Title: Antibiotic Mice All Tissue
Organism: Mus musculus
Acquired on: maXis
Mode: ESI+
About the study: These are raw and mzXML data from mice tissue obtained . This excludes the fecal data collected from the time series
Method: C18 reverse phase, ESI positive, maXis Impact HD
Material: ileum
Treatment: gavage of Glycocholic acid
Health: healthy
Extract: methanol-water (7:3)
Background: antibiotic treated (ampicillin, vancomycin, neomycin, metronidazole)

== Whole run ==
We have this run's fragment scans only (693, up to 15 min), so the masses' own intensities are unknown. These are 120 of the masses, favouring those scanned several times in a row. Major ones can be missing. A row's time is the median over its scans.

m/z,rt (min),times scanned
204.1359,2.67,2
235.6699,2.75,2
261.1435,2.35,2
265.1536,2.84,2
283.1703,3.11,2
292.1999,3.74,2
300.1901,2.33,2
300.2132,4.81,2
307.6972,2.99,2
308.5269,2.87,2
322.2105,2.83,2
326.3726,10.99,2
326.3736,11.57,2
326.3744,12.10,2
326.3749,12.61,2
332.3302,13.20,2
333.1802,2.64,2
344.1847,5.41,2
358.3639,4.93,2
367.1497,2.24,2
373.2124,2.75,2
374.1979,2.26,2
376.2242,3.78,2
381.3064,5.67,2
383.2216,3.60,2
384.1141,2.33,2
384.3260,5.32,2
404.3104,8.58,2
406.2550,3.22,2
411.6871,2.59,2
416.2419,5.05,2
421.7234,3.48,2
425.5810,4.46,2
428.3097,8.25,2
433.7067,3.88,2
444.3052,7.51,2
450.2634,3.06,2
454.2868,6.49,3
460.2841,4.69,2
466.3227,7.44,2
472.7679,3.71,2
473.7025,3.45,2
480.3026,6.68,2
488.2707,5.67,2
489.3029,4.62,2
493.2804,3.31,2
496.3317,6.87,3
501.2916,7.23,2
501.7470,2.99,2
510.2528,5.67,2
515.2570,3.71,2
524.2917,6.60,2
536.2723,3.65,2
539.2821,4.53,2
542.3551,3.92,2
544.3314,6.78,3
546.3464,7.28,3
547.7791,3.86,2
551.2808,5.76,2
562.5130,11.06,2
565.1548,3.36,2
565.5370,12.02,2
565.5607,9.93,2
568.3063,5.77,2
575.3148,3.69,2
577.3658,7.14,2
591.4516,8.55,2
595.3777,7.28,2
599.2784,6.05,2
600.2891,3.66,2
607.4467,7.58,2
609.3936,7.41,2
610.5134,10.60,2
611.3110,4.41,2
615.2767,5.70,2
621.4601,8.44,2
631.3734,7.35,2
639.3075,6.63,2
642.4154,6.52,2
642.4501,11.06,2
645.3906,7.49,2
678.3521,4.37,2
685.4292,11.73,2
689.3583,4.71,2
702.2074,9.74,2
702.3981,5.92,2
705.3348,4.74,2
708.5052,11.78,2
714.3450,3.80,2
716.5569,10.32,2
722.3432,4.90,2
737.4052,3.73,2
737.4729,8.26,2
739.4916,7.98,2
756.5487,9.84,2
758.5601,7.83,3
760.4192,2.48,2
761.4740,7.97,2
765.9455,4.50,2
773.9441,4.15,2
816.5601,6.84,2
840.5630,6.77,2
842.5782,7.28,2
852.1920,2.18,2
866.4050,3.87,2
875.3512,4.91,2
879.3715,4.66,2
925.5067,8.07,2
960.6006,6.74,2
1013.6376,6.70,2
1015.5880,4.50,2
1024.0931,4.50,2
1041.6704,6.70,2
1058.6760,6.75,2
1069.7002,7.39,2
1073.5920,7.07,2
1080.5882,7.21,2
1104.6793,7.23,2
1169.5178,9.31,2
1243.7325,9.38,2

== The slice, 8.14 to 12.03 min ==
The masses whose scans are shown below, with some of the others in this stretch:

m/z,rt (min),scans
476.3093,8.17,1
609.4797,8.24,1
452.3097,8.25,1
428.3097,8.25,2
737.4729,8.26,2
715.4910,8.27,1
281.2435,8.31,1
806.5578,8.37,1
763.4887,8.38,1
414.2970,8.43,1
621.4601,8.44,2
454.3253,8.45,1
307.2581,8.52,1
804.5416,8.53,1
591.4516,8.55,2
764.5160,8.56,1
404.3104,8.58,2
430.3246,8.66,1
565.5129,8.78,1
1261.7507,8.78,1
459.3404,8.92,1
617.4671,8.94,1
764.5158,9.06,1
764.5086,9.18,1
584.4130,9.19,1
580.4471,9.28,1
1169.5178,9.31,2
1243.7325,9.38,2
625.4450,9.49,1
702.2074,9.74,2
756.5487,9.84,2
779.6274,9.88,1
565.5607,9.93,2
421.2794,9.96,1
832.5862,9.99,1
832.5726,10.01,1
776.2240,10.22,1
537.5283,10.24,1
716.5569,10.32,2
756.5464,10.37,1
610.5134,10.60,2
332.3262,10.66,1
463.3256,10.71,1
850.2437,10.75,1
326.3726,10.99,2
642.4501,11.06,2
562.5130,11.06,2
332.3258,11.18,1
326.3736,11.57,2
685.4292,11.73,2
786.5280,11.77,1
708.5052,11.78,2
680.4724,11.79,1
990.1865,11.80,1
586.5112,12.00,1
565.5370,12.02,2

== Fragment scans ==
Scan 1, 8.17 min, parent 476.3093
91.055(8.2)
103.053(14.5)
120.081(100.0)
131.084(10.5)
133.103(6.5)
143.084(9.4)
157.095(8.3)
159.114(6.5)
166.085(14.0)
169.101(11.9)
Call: Low-mass fragments fit 169.101 C13H13+, 91.055 C7H7+.

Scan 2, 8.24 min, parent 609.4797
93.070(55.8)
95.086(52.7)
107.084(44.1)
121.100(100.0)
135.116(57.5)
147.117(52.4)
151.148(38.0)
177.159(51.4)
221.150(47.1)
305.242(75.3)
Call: Possibly a dimer of the ion at 305.242. Low-mass fragments fit 151.148 C11H19+, 147.117 C11H15+, 95.086 C7H11+, 93.070 C7H9+.

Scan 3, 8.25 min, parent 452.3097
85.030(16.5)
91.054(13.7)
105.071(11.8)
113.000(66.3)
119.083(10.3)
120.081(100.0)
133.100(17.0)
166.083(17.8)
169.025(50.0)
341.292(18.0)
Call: Low-mass fragments fit 105.071 C8H9+, 91.054 C7H7+.

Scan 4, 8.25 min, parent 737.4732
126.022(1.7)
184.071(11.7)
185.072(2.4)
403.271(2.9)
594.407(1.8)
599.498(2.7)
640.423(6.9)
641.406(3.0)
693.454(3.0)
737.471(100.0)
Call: Unknown.

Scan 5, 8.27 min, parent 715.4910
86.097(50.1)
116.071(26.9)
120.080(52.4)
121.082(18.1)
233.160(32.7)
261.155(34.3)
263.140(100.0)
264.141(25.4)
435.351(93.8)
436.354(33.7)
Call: Low-mass fragments fit 116.071 C5H10NO2+, 86.097 C5H12N+.

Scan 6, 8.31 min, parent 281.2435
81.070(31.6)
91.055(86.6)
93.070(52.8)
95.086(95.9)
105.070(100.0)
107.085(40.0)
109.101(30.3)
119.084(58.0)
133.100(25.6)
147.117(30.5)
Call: Low-mass fragments fit 81.070 C6H9+.

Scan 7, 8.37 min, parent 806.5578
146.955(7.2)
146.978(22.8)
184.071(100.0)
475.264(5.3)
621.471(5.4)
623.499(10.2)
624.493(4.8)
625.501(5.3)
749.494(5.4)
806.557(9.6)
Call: Best ion formula, uncertain: C46H79NO8P+. What was isolated is the M+2 isotope of that ion.

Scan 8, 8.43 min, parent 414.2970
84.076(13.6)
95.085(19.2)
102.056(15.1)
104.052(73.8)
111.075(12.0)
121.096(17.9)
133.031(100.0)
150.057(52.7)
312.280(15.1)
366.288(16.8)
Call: Low-mass fragments fit 121.096 C4H13N2O2+, 95.085 C7H11+.

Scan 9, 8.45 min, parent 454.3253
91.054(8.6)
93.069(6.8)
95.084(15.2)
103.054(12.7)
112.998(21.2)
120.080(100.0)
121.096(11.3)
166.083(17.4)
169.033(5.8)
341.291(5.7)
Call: Low-mass fragments fit 121.096 C4H13N2O2+, 103.054 C8H7+, 93.069 C7H9+, 91.054 C7H7+.

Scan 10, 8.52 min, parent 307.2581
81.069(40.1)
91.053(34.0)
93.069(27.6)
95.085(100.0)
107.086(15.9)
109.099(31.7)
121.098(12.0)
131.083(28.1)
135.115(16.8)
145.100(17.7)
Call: Low-mass fragments fit 107.086 C8H11+, 81.069 C6H9+.

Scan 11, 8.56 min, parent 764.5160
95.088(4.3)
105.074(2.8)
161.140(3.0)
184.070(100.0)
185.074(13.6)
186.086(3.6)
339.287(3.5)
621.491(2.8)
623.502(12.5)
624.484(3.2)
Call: Best ion formula, uncertain: C43H75NO8P+. This scan alone may not settle the call.

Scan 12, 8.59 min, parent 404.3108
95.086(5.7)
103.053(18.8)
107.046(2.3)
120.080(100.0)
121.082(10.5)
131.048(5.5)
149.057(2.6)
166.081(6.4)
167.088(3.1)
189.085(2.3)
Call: Low-mass fragments fit 95.086 C7H11+. Candidate ion formulas, none certain: C20H42N3O5+ 0.09.

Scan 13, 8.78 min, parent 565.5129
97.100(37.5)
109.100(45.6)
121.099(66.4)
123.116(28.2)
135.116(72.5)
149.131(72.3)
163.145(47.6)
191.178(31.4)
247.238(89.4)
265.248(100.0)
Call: Low-mass fragments fit 135.116 C10H15+, 109.100 C8H13+, 97.100 C7H13+.

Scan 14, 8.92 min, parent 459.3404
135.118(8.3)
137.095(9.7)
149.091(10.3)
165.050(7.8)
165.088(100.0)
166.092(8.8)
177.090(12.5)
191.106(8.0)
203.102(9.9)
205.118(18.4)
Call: Low-mass fragments fit 149.091 C5H13N2O3+.

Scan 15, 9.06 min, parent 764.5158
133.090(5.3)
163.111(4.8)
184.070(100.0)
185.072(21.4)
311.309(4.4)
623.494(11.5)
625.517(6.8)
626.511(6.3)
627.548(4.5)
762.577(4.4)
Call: The ion is C43H75NO8P+.

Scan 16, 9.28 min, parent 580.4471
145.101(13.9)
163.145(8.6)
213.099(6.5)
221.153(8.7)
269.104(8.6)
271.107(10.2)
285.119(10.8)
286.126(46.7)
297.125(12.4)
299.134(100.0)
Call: Low-mass fragments fit 145.101 C11H13+.

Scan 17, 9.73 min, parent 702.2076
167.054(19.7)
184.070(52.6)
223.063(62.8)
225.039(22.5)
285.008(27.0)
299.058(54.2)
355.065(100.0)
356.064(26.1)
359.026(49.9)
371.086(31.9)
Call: Likely siloxane background ion. Confidence 0.95.

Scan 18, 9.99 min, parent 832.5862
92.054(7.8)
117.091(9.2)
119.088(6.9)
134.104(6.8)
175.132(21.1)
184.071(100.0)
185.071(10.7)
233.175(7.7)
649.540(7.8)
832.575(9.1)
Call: Best ion formula, uncertain: C48H83NO8P+. This scan alone may not settle the call.

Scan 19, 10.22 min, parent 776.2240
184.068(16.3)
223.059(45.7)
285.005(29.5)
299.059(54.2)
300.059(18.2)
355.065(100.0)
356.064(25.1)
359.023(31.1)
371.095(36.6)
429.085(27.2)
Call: Likely siloxane background ion. Confidence 0.95.

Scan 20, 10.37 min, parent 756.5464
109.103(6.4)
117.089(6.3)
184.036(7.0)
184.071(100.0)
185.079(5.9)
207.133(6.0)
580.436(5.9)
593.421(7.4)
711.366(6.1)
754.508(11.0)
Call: Best ion formula, uncertain: C42H79NO8P+. This scan alone may not settle the call.

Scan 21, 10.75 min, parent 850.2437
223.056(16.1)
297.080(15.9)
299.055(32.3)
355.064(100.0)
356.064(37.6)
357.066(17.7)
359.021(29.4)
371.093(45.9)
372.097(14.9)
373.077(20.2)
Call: Likely siloxane background ion. This scan alone may not settle the call. Confidence 0.93.

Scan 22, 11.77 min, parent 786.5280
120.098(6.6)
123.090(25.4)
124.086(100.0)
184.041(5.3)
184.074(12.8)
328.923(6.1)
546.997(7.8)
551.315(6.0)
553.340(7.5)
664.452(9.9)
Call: Best ion formula, uncertain: C42H77NO10P+. This scan alone may not settle the call. Much of the strong signal is not assigned to this ion.

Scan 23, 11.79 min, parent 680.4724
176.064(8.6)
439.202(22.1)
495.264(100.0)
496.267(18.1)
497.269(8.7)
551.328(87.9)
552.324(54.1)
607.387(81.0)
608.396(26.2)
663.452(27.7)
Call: Best ion formula, uncertain: C42H67NO4P+. Confidence 0.86. Likely class: Organic phosphoric acids and derivatives.
Peak assignments: m/z 663.452 C42H64O4P+ (loss of NH3) | m/z 608.396 C38H57O4P+• | m/z 607.387 C38H56O4P+ (loss of C4H11N) | m/z 552.324 C33H47NO4P+ | m/z 551.328 C34H48O4P+ | m/z 495.264 C30H40O4P+ | m/z 439.202 C26H32O4P+

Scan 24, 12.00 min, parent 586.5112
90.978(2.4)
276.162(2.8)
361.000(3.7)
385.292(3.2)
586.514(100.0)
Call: Best ion formula, uncertain: C36H69NNaO3+. This ion alone may not settle the call.

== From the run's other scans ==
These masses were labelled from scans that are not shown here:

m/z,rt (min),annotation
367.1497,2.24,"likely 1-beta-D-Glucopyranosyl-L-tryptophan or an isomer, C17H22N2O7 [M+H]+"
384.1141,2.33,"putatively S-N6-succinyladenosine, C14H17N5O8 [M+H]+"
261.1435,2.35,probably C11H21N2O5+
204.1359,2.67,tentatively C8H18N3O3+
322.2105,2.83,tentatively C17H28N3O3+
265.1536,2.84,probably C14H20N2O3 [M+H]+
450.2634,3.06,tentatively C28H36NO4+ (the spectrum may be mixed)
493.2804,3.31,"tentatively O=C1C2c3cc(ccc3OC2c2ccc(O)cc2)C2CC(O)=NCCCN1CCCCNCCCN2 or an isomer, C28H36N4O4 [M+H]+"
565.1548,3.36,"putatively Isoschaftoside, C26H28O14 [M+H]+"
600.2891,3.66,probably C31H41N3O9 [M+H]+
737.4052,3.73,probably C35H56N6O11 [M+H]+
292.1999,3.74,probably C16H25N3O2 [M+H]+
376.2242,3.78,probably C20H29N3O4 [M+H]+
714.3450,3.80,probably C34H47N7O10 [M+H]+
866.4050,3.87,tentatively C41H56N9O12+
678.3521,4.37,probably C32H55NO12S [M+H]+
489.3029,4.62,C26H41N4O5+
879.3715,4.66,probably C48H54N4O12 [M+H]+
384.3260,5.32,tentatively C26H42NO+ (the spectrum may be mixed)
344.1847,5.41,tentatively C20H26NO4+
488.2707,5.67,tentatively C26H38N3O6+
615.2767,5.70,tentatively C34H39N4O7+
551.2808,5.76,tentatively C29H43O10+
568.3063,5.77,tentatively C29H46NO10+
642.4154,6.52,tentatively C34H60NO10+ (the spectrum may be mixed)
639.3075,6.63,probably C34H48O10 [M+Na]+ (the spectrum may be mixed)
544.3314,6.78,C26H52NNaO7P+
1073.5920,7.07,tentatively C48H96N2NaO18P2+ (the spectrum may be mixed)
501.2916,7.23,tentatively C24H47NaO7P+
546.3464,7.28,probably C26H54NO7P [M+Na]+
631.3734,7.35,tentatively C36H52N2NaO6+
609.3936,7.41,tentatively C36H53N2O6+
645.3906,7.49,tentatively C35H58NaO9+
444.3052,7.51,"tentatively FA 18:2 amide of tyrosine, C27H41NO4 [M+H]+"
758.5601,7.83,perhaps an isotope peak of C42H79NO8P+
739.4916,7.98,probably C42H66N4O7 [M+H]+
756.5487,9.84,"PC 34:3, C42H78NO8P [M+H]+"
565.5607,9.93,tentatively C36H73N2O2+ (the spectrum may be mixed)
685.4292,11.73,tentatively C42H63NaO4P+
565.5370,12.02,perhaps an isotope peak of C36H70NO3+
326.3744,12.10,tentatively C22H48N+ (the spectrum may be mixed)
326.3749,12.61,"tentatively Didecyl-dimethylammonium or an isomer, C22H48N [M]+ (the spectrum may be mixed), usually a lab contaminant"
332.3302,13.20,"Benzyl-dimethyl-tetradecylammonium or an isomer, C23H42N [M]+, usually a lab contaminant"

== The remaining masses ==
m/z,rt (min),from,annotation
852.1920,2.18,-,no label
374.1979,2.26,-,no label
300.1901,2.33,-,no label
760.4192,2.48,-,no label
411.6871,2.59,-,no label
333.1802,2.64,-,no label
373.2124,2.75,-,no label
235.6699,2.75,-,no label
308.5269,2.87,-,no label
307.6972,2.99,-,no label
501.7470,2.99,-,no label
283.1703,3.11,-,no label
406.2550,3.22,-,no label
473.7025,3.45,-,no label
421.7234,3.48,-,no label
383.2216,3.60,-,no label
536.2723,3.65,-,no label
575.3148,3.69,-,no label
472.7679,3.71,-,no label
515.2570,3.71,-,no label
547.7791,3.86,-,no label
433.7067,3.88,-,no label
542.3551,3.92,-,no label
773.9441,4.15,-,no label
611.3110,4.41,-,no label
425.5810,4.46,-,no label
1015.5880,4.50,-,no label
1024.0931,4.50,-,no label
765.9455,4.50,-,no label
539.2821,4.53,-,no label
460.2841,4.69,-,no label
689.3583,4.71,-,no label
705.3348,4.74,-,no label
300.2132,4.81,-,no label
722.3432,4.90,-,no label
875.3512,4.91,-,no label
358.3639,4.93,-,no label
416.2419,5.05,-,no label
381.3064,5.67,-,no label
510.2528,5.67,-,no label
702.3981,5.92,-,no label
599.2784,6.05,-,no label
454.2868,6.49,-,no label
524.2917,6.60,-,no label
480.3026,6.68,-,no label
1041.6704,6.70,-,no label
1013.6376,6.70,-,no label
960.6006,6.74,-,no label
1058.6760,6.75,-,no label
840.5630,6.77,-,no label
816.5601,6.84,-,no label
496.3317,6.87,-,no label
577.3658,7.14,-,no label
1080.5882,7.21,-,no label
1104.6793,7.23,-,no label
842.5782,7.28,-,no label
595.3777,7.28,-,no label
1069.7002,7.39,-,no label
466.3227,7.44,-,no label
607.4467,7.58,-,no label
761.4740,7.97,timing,probably [M+Na]+ of the molecule that gives 739.4916 (C42H66N4O7)
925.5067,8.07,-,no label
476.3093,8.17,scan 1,no label
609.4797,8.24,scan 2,no label
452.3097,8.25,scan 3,no label
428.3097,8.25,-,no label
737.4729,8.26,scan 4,no label
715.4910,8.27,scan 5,no label
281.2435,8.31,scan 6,no label
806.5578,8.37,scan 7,perhaps an isotope peak of C46H79NO8P+
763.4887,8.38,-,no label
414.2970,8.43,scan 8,no label
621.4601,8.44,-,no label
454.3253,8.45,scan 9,no label
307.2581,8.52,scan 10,no label
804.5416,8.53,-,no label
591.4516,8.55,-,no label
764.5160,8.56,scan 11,tentatively C43H75NO8P+
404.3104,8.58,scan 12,no label
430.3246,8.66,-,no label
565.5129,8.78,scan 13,no label
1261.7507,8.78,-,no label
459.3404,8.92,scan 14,no label
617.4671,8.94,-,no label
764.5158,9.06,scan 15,probably C43H75NO8P+
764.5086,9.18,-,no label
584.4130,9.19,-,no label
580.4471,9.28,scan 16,no label
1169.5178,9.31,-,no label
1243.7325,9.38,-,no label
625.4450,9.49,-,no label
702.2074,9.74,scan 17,probably a siloxane background ion
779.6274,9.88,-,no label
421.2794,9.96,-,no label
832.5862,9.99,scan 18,tentatively C48H83NO8P+
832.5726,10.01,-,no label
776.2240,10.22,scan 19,probably a siloxane background ion
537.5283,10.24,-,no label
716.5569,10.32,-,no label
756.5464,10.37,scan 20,tentatively C42H79NO8P+
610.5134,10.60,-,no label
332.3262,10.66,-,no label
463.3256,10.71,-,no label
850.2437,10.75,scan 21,probably a siloxane background ion
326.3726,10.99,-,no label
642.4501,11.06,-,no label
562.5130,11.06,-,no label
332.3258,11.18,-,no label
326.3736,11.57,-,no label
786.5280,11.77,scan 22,tentatively C42H77NO10P+ (the spectrum may be mixed)
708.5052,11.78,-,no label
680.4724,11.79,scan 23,tentatively C42H67NO4P+
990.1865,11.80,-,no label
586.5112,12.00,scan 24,tentatively C36H69NNaO3+

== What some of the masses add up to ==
- At 7.98 min, 2 masses probably come from one molecule, C42H66N4O7: 739.4916 [M+H]+ and 761.4740 [M+Na]+.